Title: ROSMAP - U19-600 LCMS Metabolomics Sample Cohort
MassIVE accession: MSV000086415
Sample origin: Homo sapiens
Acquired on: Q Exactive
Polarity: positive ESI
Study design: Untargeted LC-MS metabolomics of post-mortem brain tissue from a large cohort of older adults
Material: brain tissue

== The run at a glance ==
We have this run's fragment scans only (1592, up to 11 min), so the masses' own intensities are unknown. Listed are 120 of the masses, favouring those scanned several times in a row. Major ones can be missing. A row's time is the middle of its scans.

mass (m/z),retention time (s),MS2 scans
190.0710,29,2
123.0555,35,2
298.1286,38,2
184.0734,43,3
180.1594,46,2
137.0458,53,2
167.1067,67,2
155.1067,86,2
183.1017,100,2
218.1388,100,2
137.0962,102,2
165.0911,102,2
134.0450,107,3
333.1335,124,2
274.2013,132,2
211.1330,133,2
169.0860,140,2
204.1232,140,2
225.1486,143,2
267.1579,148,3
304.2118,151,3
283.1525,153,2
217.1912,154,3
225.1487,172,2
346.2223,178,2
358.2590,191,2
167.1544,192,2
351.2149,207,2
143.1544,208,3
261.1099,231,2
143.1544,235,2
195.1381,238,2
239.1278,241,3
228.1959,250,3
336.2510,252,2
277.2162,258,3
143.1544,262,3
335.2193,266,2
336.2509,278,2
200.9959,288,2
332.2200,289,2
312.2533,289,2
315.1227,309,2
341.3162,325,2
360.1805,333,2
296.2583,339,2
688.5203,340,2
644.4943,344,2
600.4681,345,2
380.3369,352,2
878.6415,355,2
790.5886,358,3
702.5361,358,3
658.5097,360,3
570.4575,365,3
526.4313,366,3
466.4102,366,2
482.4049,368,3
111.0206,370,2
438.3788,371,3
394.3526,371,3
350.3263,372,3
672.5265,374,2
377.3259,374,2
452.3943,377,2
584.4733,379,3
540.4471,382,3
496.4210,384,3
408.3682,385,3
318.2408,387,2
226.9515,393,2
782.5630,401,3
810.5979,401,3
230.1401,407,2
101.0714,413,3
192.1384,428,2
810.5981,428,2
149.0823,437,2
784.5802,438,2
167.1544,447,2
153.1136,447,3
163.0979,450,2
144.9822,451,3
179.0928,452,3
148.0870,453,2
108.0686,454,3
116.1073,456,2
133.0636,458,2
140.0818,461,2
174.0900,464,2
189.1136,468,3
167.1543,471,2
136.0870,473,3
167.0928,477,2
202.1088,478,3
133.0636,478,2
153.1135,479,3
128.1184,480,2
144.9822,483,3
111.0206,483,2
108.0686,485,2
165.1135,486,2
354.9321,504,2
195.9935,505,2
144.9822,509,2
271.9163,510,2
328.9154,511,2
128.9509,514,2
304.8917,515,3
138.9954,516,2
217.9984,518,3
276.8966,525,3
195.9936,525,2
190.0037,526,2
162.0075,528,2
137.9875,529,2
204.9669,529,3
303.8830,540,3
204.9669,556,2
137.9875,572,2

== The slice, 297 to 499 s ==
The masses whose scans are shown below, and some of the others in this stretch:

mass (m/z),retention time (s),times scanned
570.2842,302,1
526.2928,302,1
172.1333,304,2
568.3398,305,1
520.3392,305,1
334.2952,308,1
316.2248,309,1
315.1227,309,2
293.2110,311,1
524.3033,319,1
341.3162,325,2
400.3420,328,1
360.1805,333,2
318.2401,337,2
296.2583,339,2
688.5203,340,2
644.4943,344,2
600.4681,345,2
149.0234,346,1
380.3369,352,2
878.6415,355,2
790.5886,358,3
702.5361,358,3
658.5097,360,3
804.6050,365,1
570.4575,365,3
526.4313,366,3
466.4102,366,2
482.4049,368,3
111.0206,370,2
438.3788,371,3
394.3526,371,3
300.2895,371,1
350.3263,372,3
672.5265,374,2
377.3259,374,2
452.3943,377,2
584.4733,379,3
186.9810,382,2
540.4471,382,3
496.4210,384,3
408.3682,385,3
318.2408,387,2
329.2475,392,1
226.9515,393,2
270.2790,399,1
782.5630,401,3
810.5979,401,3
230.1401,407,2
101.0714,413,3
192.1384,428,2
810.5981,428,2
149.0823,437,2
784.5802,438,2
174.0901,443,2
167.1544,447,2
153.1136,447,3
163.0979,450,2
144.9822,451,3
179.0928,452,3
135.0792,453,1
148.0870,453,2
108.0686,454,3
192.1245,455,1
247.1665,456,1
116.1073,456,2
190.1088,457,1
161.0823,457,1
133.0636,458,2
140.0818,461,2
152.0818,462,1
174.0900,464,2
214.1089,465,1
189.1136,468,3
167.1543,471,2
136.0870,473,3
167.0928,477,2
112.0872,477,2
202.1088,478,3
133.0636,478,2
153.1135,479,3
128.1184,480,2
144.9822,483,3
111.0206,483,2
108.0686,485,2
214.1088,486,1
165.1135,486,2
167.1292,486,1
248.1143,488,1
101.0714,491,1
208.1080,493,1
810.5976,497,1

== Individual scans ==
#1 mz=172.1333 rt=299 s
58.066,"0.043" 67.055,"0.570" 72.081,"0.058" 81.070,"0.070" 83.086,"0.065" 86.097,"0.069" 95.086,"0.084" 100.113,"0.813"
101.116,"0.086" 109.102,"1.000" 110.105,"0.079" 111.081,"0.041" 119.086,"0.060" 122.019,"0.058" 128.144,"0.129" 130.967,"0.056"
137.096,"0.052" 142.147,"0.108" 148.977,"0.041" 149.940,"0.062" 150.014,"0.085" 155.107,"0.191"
Composition C9H18NO2+; not identified further.
Annotated peaks:
m/z 67.055 C5H7+
m/z 81.070 C6H9+ loss of C3H9NO2
m/z 83.086 C6H11+ loss of C3H7NO2
m/z 95.086 C7H11+ loss of C2H7NO2
m/z 109.102 C8H13+ loss of CH5NO2
m/z 111.081 C7H11O+ loss of C2H7NO
m/z 119.086 C9H11+ loss of 2 H2O + NH3
m/z 137.096 C9H13O+ loss of H2O + NH3
m/z 155.107 C9H15O2+ loss of NH3

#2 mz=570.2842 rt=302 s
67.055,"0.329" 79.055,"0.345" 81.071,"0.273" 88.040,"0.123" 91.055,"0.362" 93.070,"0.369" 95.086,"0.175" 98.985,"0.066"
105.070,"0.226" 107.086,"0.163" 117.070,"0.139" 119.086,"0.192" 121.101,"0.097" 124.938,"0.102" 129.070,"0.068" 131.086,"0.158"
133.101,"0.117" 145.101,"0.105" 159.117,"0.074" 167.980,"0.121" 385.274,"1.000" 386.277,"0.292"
Tentative: LPS 22:6 (C28H44NO9P, [M+H]+). The chain is known only by its carbons and double bonds.
Annotated peaks:
m/z 91.055 C7H7+
m/z 93.070 C7H9+
m/z 95.086 C7H11+
m/z 98.985 H4O4P+
m/z 105.070 C8H9+
m/z 107.086 C8H11+
m/z 117.070 C9H9+
m/z 119.086 C9H11+
m/z 121.101 C9H13+
m/z 129.070 C10H9+
m/z 131.086 C10H11+
m/z 133.101 C10H13+
m/z 145.101 C11H13+
m/z 159.117 C12H15+
m/z 385.274 C25H37O3+

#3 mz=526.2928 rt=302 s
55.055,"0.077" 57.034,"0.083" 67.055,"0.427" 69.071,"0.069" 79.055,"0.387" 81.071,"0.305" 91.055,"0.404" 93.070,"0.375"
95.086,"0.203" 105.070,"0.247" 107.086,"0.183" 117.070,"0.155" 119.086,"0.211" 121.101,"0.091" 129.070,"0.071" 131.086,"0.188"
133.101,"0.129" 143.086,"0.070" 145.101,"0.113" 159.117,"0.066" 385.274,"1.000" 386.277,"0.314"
Lipid: LPE 22:6 (C27H44NO7P, [M+H]+). Double-bond position and branching are not determined.
Annotated peaks:
m/z 55.055 C4H7+
m/z 57.034 C3H5O+
m/z 67.055 C5H7+
m/z 69.071 C5H9+
m/z 79.055 C6H7+
m/z 81.071 C6H9+
m/z 91.055 C7H7+
m/z 93.070 C7H9+
m/z 95.086 C7H11+
m/z 105.070 C8H9+
m/z 107.086 C8H11+
m/z 117.070 C9H9+
m/z 119.086 C9H11+
m/z 121.101 C9H13+
m/z 129.070 C10H9+
m/z 131.086 C10H11+
m/z 133.101 C10H13+
m/z 143.086 C11H11+
m/z 145.101 C11H13+
m/z 159.117 C12H15+
m/z 385.274 C25H37O3+

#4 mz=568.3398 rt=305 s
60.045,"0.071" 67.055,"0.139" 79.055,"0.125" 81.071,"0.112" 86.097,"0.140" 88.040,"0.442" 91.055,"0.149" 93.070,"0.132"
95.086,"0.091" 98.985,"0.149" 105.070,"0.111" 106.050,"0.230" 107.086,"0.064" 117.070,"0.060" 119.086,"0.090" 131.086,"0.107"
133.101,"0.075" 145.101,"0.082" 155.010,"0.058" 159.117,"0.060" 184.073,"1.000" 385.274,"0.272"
Level 3: LPC 22:6 | C30H50NO7P | [M+H]+.
Annotated peaks:
m/z 60.045 C2H6NO+
m/z 67.055 C5H7+
m/z 79.055 C6H7+
m/z 81.071 C6H9+
m/z 86.097 C5H12N+
m/z 88.040 C3H6NO2+
m/z 91.055 C7H7+
m/z 93.070 C7H9+
m/z 95.086 C7H11+
m/z 98.985 H4O4P+
m/z 105.070 C8H9+
m/z 106.050 C3H8NO3+
m/z 107.086 C8H11+
m/z 117.070 C9H9+
m/z 119.086 C9H11+
m/z 131.086 C10H11+
m/z 133.101 C10H13+
m/z 145.101 C11H13+
m/z 155.010 C3H8O5P+
m/z 159.117 C12H15+
m/z 184.073 C5H15NO4P+
m/z 385.274 C25H37O3+

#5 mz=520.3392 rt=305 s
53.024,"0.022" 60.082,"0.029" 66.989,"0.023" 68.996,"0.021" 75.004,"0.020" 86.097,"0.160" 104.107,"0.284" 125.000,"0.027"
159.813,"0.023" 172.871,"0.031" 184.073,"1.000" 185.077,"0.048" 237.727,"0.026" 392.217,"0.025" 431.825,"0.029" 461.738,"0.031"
Fragments are those of a lysophosphatidylcholine. Mass fits LPC 18:2, C26H50NO7P, as [M+H]+. Double-bond position and branching are not determined.
Annotated peaks:
m/z 86.097 C5H12N+
m/z 104.107 C5H14NO+
m/z 184.073 C5H15NO4P+

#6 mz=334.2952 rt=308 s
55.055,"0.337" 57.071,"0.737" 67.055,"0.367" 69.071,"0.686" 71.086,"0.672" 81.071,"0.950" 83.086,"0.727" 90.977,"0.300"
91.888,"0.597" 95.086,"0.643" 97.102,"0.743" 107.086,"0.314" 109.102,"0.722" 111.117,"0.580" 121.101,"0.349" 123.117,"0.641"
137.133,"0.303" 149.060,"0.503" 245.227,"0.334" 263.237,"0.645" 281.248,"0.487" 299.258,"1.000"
Formula C18H36O4, ion [M+NH4]+. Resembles 9,10-Dihydroxystearic acid (CCCCCCCCC(O)C(O)CCCCCCCC(=O)O) but not peak for peak; possibly an isomer. Lipid shorthand: FA 18:0;O2. Chain isomers are possible.
Annotated peaks:
m/z 55.055 C4H7+
m/z 57.071 C4H9+
m/z 67.055 C5H7+
m/z 69.071 C5H9+
m/z 71.086 C5H11+
m/z 81.071 C6H9+
m/z 83.086 C6H11+
m/z 95.086 C7H11+
m/z 97.102 C7H13+
m/z 109.102 C8H13+
m/z 245.227 C18H29+
m/z 263.237 C18H31O+
m/z 281.248 C18H33O2+ loss of 2 H2O + NH3
m/z 299.258 C18H35O3+ loss of H2O + NH3

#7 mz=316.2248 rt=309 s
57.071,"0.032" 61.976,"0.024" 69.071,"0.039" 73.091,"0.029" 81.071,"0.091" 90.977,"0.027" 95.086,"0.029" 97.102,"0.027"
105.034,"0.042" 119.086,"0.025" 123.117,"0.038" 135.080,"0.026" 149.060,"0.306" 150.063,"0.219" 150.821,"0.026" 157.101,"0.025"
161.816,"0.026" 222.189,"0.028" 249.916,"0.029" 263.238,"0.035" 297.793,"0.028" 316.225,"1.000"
Composition C18H31NNaO2+; not identified further. Another ion of the same compound would help confirm this.
Annotated peaks:
m/z 57.071 C4H9+
m/z 69.071 C5H9+
m/z 81.071 C6H9+
m/z 95.086 C7H11+
m/z 97.102 C7H13+
m/z 105.034 C7H5O+
m/z 119.086 C9H11+
m/z 123.117 C9H15+
m/z 135.080 C9H11O+
m/z 149.060 C9H9O2+
m/z 157.101 C12H13+
m/z 263.238 C18H31O+ loss of NNaO
m/z 316.225 C18H31NNaO2+ precursor

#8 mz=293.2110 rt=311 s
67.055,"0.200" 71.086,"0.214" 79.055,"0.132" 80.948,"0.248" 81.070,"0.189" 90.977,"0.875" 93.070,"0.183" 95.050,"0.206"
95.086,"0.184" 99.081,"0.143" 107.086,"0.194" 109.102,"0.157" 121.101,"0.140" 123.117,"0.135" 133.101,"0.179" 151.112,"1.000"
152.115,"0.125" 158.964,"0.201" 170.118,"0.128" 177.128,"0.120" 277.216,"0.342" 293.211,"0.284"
Composition C18H29O3+; not identified further.
Annotated peaks:
m/z 67.055 C5H7+
m/z 71.086 C5H11+
m/z 79.055 C6H7+
m/z 81.070 C6H9+
m/z 93.070 C7H9+
m/z 95.050 C6H7O+
m/z 95.086 C7H11+
m/z 99.081 C6H11O+
m/z 107.086 C8H11+
m/z 109.102 C8H13+
m/z 121.101 C9H13+
m/z 123.117 C9H15+
m/z 133.101 C10H13+
m/z 151.112 C10H15O+
m/z 177.128 C12H17O+
m/z 293.211 C18H29O3+ precursor

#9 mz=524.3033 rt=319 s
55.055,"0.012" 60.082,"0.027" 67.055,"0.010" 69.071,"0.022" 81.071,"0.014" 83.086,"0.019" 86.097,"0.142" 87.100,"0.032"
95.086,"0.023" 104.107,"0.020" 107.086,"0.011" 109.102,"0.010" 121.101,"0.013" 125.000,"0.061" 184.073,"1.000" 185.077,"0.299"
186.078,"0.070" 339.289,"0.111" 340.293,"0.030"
Formula only (level 4): C26H39F2N5O4, [M+H]+.
Annotated peaks:
m/z 86.097 C5H12N+
m/z 339.289 C21H39O3+

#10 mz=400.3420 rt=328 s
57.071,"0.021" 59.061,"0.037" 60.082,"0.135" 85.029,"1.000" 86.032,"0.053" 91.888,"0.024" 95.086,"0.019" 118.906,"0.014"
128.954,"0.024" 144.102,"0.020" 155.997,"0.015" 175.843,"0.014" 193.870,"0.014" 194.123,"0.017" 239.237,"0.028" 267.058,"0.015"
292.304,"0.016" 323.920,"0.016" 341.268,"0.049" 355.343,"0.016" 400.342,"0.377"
Composition C23H46NO4+; not identified further. Likely class: Fatty Acyls.
Annotated peaks:
m/z 60.082 C3H10N+
m/z 85.029 C4H5O2+
m/z 400.342 C23H46NO4+ precursor

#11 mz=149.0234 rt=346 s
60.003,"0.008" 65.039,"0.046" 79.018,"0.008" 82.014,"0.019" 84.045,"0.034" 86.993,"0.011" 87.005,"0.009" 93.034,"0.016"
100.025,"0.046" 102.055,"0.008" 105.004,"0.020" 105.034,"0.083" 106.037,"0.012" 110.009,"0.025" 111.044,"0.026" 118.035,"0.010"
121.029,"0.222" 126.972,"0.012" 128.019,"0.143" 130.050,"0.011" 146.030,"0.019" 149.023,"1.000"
Composition C8H5O3+; not identified further.
Annotated peaks:
m/z 65.039 C5H5+ loss of C3O3
m/z 93.034 C6H5O+ loss of C2O2
m/z 105.034 C7H5O+ loss of CO2
m/z 121.029 C7H5O2+ loss of CO
m/z 149.023 C8H5O3+ precursor

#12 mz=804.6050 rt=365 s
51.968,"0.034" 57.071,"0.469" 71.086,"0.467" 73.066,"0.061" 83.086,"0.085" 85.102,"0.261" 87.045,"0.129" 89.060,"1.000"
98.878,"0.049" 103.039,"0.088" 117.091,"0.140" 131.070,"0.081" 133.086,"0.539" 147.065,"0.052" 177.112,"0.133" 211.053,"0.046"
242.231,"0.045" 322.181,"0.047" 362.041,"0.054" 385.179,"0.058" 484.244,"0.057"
[M+NH4]+ of C40H82O14; a weak lead is CCCCCCCCCCCCCCOCCOCCOCCOCCOCCOCCOCCOCCOCCOCCOCCOCCOCCO or something close to it.
Annotated peaks:
m/z 57.071 C4H9+
m/z 71.086 C5H11+
m/z 73.066 C4H9O+
m/z 83.086 C6H11+
m/z 85.102 C6H13+
m/z 87.045 C4H7O2+
m/z 89.060 C4H9O2+
m/z 103.039 C4H7O3+
m/z 117.091 C6H13O2+
m/z 131.070 C6H11O3+
m/z 133.086 C6H13O3+
m/z 147.065 C6H11O4+
m/z 177.112 C8H17O4+
m/z 322.181 C21H24NO2+

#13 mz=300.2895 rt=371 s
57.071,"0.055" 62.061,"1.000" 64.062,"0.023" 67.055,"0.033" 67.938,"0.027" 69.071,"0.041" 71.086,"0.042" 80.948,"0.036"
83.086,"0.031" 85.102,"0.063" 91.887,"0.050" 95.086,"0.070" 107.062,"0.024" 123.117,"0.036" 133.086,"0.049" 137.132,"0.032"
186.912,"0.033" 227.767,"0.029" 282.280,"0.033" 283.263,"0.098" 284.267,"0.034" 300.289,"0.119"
Putatively Palmitoylethanolamide (C18H37NO2, [M+H]+): CCCCCCCCCCCCCCCC(=O)NCCO Lipid shorthand: NAE 16:0. Branching and double-bond position are not determined by this spectrum.
Annotated peaks:
m/z 57.071 C4H9+
m/z 62.061 C2H8NO+
m/z 67.055 C5H7+
m/z 69.071 C5H9+
m/z 71.086 C5H11+
m/z 83.086 C6H11+
m/z 85.102 C6H13+
m/z 95.086 C7H11+
m/z 123.117 C9H15+
m/z 282.280 C18H36NO+ loss of H2O
m/z 283.263 C18H35O2+ loss of NH3
m/z 300.289 C18H38NO2+ precursor

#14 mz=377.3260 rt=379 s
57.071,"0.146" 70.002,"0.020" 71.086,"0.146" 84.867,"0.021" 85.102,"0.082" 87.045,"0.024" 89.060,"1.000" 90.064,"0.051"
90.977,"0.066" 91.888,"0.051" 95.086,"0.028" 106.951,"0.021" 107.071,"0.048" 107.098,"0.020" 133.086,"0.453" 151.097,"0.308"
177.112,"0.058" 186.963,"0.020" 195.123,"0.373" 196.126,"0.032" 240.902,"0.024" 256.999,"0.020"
Likely formula C21H44O5 ([M+H]+, ion C21H45O5+). Likely class: Organooxygen compounds.
Annotated peaks:
m/z 57.071 C4H9+
m/z 71.086 C5H11+
m/z 85.102 C6H13+
m/z 107.071 C4H11O3+
m/z 151.097 C6H15O4+
m/z 195.123 C8H19O5+
Candidates for C21H44O5 [M+H]+, with the chance of each:
2-[2-[2-(2-tridecoxyethoxy)ethoxy]ethoxy]ethanol, CCCCCCCCCCCCCOCCOCCOCCOCCO 46%
2-[2-[2-[2-(11-methyldodecoxy)ethoxy]ethoxy]ethoxy]ethanol, CC(C)CCCCCCCCCCOCCOCCOCCOCCO 3%
something else 51%

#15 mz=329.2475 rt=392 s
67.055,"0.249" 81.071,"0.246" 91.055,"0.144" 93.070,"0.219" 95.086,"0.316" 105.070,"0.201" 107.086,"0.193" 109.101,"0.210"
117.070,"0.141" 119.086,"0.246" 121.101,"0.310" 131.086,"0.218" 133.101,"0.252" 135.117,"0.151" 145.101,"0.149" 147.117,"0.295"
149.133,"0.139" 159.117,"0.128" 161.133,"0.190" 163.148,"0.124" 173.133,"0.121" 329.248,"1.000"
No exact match. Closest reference: FA 20:5 ([M+H]+ 303.2319), shifted by +26.0157 (+C2H2). Ion C22H33O2+, neutral C22H32O2. Likely change: C2H2 more (two carbons and a double bond). The link is tentative.
Annotated peaks:
m/z 67.055 C5H7+
m/z 81.071 C6H9+
m/z 91.055 C7H7+
m/z 93.070 C7H9+
m/z 95.086 C7H11+
m/z 105.070 C8H9+
m/z 107.086 C8H11+
m/z 109.101 C8H13+
m/z 117.070 C9H9+
m/z 119.086 C9H11+
m/z 121.101 C9H13+
m/z 131.086 C10H11+
m/z 133.101 C10H13+
m/z 135.117 C10H15+
m/z 145.101 C11H13+
m/z 147.117 C11H15+
m/z 149.133 C11H17+
m/z 159.117 C12H15+
m/z 161.133 C12H17+
m/z 163.148 C12H19+
m/z 173.133 C13H17+
m/z 329.248 C22H33O2+ precursor

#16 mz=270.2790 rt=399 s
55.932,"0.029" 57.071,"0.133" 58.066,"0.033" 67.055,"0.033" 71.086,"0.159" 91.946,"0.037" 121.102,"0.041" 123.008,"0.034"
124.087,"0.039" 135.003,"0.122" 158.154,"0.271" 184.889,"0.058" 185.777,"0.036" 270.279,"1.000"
Likely formula C17H35NO ([M+H]+, ion C17H36NO+).
Annotated peaks:
m/z 57.071 C4H9+
m/z 58.066 C3H8N+
m/z 67.055 C5H7+
m/z 71.086 C5H11+
m/z 121.102 C9H13+
m/z 158.154 C9H20NO+
m/z 270.279 C17H36NO+ precursor
Candidates for C17H35NO [M+H]+, with the chance of each:
N-octylnonanamide, CCCCCCCCNC(=O)CCCCCCCC 14%
N,N-bis(2-ethylhexyl)formamide, CCCCC(CC)CN(C=O)CC(CC)CCCC 12%
N,N-dioctylformamide, CCCCCCCCN(C=O)CCCCCCCC 4%
7-methyl-N-octyloctanamide, CCCCCCCCNC(=O)CCCCCC(C)C 4%
something else 66%

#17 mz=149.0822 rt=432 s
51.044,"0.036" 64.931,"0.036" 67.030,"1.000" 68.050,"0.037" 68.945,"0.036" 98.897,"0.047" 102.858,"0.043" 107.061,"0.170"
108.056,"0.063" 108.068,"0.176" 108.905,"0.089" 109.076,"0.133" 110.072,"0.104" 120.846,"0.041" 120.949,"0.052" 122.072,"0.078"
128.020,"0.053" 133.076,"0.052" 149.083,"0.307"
Likely formula C7H8N4 ([M+H]+, ion C7H9N4+).
Annotated peaks:
m/z 67.030 C3H3N2+ loss of C4H6N2
m/z 107.061 C6H7N2+ loss of CH2N2
m/z 108.056 C5H6N3+ loss of C2H3N
m/z 108.068 C6H8N2+•
m/z 109.076 C6H9N2+ loss of CN2
m/z 110.072 C5H8N3+ loss of C2HN
m/z 122.072 C6H8N3+ loss of HCN
m/z 149.083 C7H9N4+ precursor
Candidates for C7H8N4 [M+H]+, with the chance of each:
(2,6-dimethylpyrimidin-4-yl)cyanamide, Cc1cc(NC#N)nc(C)n1 39%
(4,6-Dimethylpyrimidin-2-yl)cyanamide, Cc1cc(C)nc(NC#N)n1 28%
5,7-dimethyl-[1,2,4]triazolo[1,5-a]pyrimidine, Cc1cc(C)n2ncnc2n1 6%
something else 27%

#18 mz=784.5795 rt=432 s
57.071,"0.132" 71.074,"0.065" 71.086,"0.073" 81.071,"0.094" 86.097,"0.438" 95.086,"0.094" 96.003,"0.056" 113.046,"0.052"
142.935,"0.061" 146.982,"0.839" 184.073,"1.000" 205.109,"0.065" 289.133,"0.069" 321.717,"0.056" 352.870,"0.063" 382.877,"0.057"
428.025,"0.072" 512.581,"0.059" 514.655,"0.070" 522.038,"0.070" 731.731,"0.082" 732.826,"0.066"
Fragments with one fitting formula: 95.086 C7H11+, 86.097 C5H12N+. No confident formula. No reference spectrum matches.

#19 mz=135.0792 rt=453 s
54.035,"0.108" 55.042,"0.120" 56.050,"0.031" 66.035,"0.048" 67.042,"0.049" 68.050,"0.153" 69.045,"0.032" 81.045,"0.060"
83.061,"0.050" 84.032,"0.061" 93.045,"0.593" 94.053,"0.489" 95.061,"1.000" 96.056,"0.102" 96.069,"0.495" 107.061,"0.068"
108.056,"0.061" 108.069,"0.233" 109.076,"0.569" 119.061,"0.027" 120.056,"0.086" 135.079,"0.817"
Mass differences fit HCN to 108.069. Fragments with one fitting formula: 120.056 C6H6N3+, 108.056 C5H6N3+, 107.061 C6H7N2+, 96.056 C4H6N3+, 95.061 C5H7N2+, 93.045 C5H5N2+, 83.061 C4H7N2+, 81.045 C4H5N2+. No confident formula. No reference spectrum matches.

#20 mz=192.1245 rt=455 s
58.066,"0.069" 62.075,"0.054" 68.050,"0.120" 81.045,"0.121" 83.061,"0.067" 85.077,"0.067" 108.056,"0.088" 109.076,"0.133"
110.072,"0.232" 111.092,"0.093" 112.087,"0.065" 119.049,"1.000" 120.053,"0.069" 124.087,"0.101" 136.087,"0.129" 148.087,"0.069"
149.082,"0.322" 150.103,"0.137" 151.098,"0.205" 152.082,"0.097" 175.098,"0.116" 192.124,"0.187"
Ion formula probably C9H14N5+.
Annotated peaks:
m/z 58.066 C3H8N+
m/z 68.050 C4H6N+
m/z 81.045 C4H5N2+
m/z 83.061 C4H7N2+
m/z 85.077 C4H9N2+
m/z 108.056 C5H6N3+ loss of C4H8N2
m/z 109.076 C6H9N2+ loss of C3H5N3
m/z 110.072 C5H8N3+ loss of C4H6N2
m/z 111.092 C6H11N2+ loss of C3H3N3
m/z 112.087 C5H10N3+ loss of C4H4N2
m/z 124.087 C6H10N3+ loss of C3H4N2
m/z 136.087 C7H10N3+ loss of C2H4N2
m/z 148.087 C8H10N3+ loss of CH4N2
m/z 149.082 C7H9N4+ loss of C2H5N
m/z 150.103 C8H12N3+ loss of CH2N2
m/z 151.098 C7H11N4+ loss of C2H3N
m/z 175.098 C9H11N4+ loss of NH3
m/z 192.124 C9H14N5+ precursor

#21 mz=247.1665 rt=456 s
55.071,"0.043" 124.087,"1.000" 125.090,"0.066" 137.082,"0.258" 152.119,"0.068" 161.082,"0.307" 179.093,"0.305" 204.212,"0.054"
Composition C12H19N6+; not identified further.
Annotated peaks:
m/z 124.087 C6H10N3+
m/z 137.082 C6H9N4+
m/z 152.119 C8H14N3+ loss of C4H5N3
m/z 161.082 C8H9N4+ loss of C4H10N2

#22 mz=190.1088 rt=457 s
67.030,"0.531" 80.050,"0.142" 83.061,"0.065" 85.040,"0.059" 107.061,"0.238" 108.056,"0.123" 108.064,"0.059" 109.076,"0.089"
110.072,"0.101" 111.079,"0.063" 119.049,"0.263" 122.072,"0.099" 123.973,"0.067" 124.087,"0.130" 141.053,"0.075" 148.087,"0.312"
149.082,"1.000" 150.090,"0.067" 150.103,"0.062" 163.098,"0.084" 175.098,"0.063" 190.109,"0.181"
Composition C9H12N5+; not identified further.
Annotated peaks:
m/z 67.030 C3H3N2+
m/z 80.050 C5H6N+
m/z 83.061 C4H7N2+
m/z 107.061 C6H7N2+ loss of C3H5N3
m/z 108.056 C5H6N3+ loss of C4H6N2
m/z 109.076 C6H9N2+ loss of C3H3N3
m/z 110.072 C5H8N3+ loss of C4H4N2
m/z 122.072 C6H8N3+ loss of C3H4N2
m/z 124.087 C6H10N3+ loss of C3H2N2
m/z 148.087 C8H10N3+ loss of CH2N2
m/z 149.082 C7H9N4+ loss of C2H3N
m/z 150.103 C8H12N3+ loss of CN2
m/z 163.098 C8H11N4+ loss of HCN
m/z 190.109 C9H12N5+ precursor

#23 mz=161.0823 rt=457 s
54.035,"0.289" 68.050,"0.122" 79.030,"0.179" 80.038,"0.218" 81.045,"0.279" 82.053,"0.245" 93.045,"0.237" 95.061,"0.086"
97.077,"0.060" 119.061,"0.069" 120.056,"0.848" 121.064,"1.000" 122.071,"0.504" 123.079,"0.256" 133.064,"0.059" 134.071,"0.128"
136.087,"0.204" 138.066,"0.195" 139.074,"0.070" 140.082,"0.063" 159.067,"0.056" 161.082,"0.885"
Composition C8H9N4+; not identified further.
Annotated peaks:
m/z 54.035 C3H4N+
m/z 68.050 C4H6N+ loss of C4H3N3
m/z 79.030 C4H3N2+ loss of C4H6N2
m/z 80.038 C4H4N2+•
m/z 81.045 C4H5N2+ loss of C4H4N2
m/z 93.045 C5H5N2+ loss of C3H4N2
m/z 95.061 C5H7N2+ loss of C3H2N2
m/z 119.061 C7H7N2+ loss of CH2N2
m/z 120.056 C6H6N3+ loss of C2H3N
m/z 121.064 C6H7N3+•
m/z 122.071 C6H8N3+ loss of C2HN
m/z 134.071 C7H8N3+ loss of HCN
m/z 161.082 C8H9N4+ precursor

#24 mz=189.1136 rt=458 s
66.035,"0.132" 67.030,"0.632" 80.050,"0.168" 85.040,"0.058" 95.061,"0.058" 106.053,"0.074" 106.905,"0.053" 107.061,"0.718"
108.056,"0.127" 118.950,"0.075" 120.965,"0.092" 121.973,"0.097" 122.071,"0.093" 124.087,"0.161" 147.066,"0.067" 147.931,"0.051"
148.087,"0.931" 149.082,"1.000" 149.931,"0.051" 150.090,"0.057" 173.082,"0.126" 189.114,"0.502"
Ion formula probably C10H13N4+.
Annotated peaks:
m/z 66.035 C4H4N+
m/z 67.030 C3H3N2+
m/z 80.050 C5H6N+
m/z 95.061 C5H7N2+ loss of C5H6N2
m/z 107.061 C6H7N2+ loss of C4H6N2
m/z 108.056 C5H6N3+ loss of C5H7N
m/z 122.071 C6H8N3+ loss of C4H5N
m/z 124.087 C6H10N3+ loss of C4H3N
m/z 147.066 C7H7N4+ loss of C3H6
m/z 148.087 C8H10N3+ loss of C2H3N
m/z 149.082 C7H9N4+ loss of C3H4
m/z 173.082 C9H9N4+ loss of CH4
m/z 189.114 C10H13N4+ precursor

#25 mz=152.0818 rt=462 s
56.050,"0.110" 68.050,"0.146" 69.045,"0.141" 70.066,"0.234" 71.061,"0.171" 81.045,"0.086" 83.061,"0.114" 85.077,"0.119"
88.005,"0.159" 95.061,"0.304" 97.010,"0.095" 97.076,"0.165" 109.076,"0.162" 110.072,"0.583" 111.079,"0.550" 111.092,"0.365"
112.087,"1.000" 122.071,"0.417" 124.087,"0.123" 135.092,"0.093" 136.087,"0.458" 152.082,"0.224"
Composition C7H10N3O+; not identified further.
Annotated peaks:
m/z 56.050 C3H6N+ loss of C4H4N2O
m/z 68.050 C4H6N+ loss of C3H4N2O
m/z 69.045 C3H5N2+ loss of C4H5NO
m/z 70.066 C4H8N+ loss of C3H2N2O
m/z 71.061 C3H7N2+ loss of C4H3NO
m/z 81.045 C4H5N2+ loss of C3H5NO
m/z 83.061 C4H7N2+ loss of C3H3NO
m/z 85.077 C4H9N2+ loss of C3HNO
m/z 95.061 C5H7N2+ loss of C2H3NO
m/z 97.076 C5H9N2+ loss of C2HNO
m/z 109.076 C6H9N2+ loss of HNCO
m/z 110.072 C5H8N3+ loss of C2H2O
m/z 122.071 C6H8N3+ loss of CH2O
m/z 124.087 C6H10N3+ loss of CO
m/z 152.082 C7H10N3O+ precursor

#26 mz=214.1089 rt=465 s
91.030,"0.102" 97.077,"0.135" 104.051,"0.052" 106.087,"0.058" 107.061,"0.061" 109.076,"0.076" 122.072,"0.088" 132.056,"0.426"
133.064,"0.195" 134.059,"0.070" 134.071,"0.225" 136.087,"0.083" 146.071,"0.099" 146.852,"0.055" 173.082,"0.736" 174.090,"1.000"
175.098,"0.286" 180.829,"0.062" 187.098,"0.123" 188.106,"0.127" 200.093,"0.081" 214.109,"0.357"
Composition C11H12N5+; not identified further.
Annotated peaks:
m/z 91.030 C5H3N2+
m/z 97.077 C5H9N2+
m/z 107.061 C6H7N2+
m/z 109.076 C6H9N2+
m/z 122.072 C6H8N3+ loss of C5H4N2
m/z 132.056 C7H6N3+ loss of C4H6N2
m/z 133.064 C7H7N3+•
m/z 134.071 C7H8N3+ loss of C4H4N2
m/z 136.087 C7H10N3+ loss of C4H2N2
m/z 146.071 C8H8N3+ loss of C3H4N2
m/z 173.082 C9H9N4+ loss of C2H3N
m/z 174.090 C9H10N4+•
m/z 175.098 C9H11N4+ loss of C2HN
m/z 187.098 C10H11N4+ loss of HCN
m/z 188.106 C10H12N4+•
m/z 200.093 C10H10N5+ loss of CH2
m/z 214.109 C11H12N5+ precursor

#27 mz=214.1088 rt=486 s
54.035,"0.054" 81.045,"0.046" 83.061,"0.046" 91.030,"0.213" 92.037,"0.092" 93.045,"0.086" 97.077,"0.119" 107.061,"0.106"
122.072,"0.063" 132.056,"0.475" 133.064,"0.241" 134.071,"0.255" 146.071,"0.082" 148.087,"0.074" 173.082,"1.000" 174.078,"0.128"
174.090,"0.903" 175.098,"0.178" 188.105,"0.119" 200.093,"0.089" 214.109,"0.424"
Composition C11H12N5+; not identified further.
Annotated peaks:
m/z 54.035 C3H4N+
m/z 81.045 C4H5N2+
m/z 83.061 C4H7N2+
m/z 91.030 C5H3N2+
m/z 93.045 C5H5N2+
m/z 97.077 C5H9N2+
m/z 107.061 C6H7N2+
m/z 122.072 C6H8N3+ loss of C5H4N2
m/z 132.056 C7H6N3+ loss of C4H6N2
m/z 133.064 C7H7N3+•
m/z 134.071 C7H8N3+ loss of C4H4N2
m/z 146.071 C8H8N3+ loss of C3H4N2
m/z 148.087 C8H10N3+ loss of C3H2N2
m/z 173.082 C9H9N4+ loss of C2H3N
m/z 174.078 C8H8N5+ loss of C3H4
m/z 174.090 C9H10N4+•
m/z 175.098 C9H11N4+ loss of C2HN
m/z 188.105 C10H12N4+•
m/z 200.093 C10H10N5+ loss of CH2
m/z 214.109 C11H12N5+ precursor

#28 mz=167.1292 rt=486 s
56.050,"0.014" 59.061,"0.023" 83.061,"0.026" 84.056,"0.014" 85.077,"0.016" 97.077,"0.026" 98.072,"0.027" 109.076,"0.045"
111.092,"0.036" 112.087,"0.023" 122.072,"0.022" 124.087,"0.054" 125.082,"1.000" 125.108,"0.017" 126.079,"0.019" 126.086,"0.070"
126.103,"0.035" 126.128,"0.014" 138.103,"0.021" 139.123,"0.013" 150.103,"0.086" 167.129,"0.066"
Composition C8H15N4+; not identified further.
Annotated peaks:
m/z 109.076 C6H9N2+ loss of C2H6N2
m/z 124.087 C6H10N3+ loss of C2H5N
m/z 125.082 C5H9N4+ loss of C3H6
m/z 150.103 C8H12N3+ loss of NH3
m/z 167.129 C8H15N4+ precursor

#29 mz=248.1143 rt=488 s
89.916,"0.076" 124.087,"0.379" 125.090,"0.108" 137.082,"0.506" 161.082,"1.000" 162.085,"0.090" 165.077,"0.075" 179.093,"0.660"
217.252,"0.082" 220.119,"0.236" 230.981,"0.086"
Ion formula probably C11H14N5O2+.
Annotated peaks:
m/z 124.087 C6H10N3+
m/z 137.082 C6H9N4+
m/z 161.082 C8H9N4+ loss of C3H5NO2
m/z 165.077 C7H9N4O+ loss of C4H5NO
m/z 179.093 C8H11N4O+ loss of C3H3NO
m/z 220.119 C10H14N5O+ loss of CO

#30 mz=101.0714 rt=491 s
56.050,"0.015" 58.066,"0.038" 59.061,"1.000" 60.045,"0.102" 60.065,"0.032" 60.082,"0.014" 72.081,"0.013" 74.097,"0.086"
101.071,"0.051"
Likely formula C4H8N2O ([M+H]+, ion C4H9N2O+).
Annotated peaks:
m/z 59.061 C2H7N2+ loss of C2H2O
m/z 60.045 C2H6NO+ loss of C2H3N
m/z 101.071 C4H9N2O+ precursor
Candidates for C4H8N2O [M+H]+, with the chance of each:
N-(1-aminoethenyl)acetamide, C=C(N)NC(C)=O 19%
N-(methyliminomethyl)acetamide, CN=CNC(C)=O 7%
something else 74%

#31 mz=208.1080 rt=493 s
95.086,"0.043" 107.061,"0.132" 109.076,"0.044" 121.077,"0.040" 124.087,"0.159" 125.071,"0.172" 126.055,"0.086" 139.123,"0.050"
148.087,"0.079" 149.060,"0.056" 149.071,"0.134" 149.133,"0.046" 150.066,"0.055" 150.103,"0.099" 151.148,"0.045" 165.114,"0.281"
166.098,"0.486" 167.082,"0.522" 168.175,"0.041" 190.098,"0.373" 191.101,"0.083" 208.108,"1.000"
Composition C10H14N3O2+; not identified further.
Annotated peaks:
m/z 95.086 C7H11+
m/z 107.061 C6H7N2+
m/z 109.076 C6H9N2+ loss of C4H5NO2
m/z 121.077 C7H9N2+ loss of C3H5NO2
m/z 124.087 C6H10N3+ loss of C4H4O2
m/z 125.071 C6H9N2O+ loss of C4H5NO
m/z 126.055 C6H8NO2+ loss of C4H6N2
m/z 148.087 C8H10N3+ loss of C2H4O2
m/z 149.060 C9H9O2+ loss of CH5N3
m/z 149.071 C8H9N2O+ loss of C2H5NO
m/z 150.066 C7H8N3O+ loss of C3H6O
m/z 150.103 C8H12N3+ loss of C2H2O2
m/z 166.098 C8H12N3O+ loss of C2H2O
m/z 167.082 C8H11N2O2+ loss of C2H3N
m/z 190.098 C10H12N3O+ loss of H2O
m/z 208.108 C10H14N3O2+ precursor

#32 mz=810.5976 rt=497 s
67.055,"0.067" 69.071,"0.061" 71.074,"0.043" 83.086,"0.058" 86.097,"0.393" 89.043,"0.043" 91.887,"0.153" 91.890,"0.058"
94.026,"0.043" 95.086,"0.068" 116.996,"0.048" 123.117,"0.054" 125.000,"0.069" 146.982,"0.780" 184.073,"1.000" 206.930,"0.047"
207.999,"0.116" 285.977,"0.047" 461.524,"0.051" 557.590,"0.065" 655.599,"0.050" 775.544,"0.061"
Composition C44H86NNaO8P+; not identified further. Likely class: Glycerophospholipids. Another ion of the same compound would help confirm this.
Annotated peaks:
m/z 67.055 C5H7+
m/z 69.071 C5H9+
m/z 83.086 C6H11+
m/z 86.097 C5H12N+
m/z 94.026 C3H5NNaO+
m/z 95.086 C7H11+
m/z 123.117 C9H15+
m/z 146.982 C2H5NaO4P+
m/z 206.930 C2HNaO8P+
m/z 207.999 C3H8NNaO6P+

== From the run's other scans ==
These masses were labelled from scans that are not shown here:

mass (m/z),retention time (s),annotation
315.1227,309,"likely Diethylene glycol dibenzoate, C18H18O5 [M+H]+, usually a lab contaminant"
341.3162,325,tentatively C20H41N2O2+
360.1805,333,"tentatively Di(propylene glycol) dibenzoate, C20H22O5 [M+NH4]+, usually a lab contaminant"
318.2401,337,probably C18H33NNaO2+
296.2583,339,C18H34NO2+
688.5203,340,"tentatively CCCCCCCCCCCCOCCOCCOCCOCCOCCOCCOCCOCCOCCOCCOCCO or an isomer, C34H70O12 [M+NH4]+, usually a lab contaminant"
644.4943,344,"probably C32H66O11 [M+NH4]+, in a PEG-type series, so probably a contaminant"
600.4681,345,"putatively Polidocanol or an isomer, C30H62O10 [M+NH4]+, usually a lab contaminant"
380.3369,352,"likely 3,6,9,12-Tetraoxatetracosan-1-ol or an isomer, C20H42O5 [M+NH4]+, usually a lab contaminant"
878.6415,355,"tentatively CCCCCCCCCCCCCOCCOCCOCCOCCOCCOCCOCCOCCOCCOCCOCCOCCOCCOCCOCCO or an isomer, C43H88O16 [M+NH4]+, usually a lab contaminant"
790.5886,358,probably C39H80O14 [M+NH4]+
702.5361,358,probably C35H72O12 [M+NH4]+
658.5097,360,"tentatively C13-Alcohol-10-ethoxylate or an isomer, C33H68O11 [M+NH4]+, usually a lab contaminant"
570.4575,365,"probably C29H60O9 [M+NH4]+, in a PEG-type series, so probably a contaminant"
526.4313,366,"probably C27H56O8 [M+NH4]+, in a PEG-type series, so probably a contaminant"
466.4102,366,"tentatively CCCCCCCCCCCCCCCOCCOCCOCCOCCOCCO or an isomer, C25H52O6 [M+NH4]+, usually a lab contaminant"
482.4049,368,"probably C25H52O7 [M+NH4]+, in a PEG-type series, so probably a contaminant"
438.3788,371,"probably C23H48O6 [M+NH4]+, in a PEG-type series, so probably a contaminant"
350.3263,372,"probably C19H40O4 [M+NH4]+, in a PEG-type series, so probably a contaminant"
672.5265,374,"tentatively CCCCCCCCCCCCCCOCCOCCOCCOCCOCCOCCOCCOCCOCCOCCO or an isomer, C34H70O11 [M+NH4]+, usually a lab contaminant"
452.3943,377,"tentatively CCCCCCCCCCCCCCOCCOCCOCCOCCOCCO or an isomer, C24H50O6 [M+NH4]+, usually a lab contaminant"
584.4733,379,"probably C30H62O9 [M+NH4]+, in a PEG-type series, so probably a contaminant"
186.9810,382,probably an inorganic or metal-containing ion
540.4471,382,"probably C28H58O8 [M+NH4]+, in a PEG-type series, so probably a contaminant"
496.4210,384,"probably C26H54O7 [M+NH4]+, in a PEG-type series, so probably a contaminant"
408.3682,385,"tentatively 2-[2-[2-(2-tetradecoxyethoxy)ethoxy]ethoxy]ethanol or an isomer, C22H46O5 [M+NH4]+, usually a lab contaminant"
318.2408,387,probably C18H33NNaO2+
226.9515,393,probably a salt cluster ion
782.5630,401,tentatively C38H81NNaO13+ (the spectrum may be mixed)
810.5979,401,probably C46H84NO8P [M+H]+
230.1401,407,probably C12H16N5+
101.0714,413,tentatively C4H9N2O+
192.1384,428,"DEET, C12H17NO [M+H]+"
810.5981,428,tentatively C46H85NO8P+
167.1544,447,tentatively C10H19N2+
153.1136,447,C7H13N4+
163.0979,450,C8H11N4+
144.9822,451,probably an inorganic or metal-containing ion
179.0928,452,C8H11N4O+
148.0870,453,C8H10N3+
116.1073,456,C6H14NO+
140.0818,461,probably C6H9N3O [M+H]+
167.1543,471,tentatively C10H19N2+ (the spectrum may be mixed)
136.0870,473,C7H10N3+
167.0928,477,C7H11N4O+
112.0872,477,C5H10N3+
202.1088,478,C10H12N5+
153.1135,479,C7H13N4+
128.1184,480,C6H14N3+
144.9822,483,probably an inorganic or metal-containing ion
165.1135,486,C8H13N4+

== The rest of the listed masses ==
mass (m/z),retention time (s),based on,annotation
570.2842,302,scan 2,"tentatively LPS 22:6 or an isomer, C28H44NO9P [M+H]+"
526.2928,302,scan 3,"LPE 22:6, C27H44NO7P [M+H]+"
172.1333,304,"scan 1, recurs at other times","C9H18NO2+ (perhaps background, or a peak's tail)"
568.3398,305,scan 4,"LPC 22:6, C30H50NO7P [M+H]+"
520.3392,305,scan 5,"LPC 18:2, C26H50NO7P [M+H]+"
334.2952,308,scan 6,"tentatively 9,10-Dihydroxystearic acid or an isomer, C18H36O4 [M+NH4]+"
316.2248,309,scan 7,probably C18H31NNaO2+
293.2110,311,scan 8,C18H29O3+
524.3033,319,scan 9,probably C26H39F2N5O4 [M+H]+
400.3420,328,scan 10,C23H46NO4+
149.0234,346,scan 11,C8H5O3+
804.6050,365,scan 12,"tentatively CCCCCCCCCCCCCCOCCOCCOCCOCCOCCOCCOCCOCCOCCOCCOCCOCCOCCO or an isomer, C40H82O14 [M+NH4]+, usually a lab contaminant"
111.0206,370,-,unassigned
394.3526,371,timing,probably [M+NH4]+ of the molecule that gives 377.3259 (C21H44O5)
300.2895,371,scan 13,"putatively Palmitoylethanolamide or an isomer, C18H37NO2 [M+H]+"
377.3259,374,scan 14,probably C21H44O5 [M+H]+
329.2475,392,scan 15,probably C22H32O2 [M+H]+
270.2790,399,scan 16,probably C17H35NO [M+H]+
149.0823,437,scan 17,probably C7H8N4 [M+H]+
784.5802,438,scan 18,unassigned
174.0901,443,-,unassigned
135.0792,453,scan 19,unassigned
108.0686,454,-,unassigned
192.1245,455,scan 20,tentatively C9H14N5+
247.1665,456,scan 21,C12H19N6+
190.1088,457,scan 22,C9H12N5+
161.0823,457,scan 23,C8H9N4+
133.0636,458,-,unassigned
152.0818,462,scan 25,C7H10N3O+
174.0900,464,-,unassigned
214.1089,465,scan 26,C11H12N5+
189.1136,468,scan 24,tentatively C10H13N4+
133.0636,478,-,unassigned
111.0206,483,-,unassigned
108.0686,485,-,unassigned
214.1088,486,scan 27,C11H12N5+
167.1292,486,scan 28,C8H15N4+
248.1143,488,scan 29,tentatively C11H14N5O2+
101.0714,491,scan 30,probably C4H8N2O [M+H]+
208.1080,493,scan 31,C10H14N3O2+
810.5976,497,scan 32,probably C44H86NNaO8P+

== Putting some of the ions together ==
- At 374 s, 2 masses probably come from one molecule, C21H44O5: 377.3259 [M+H]+ and 394.3526 [M+NH4]+.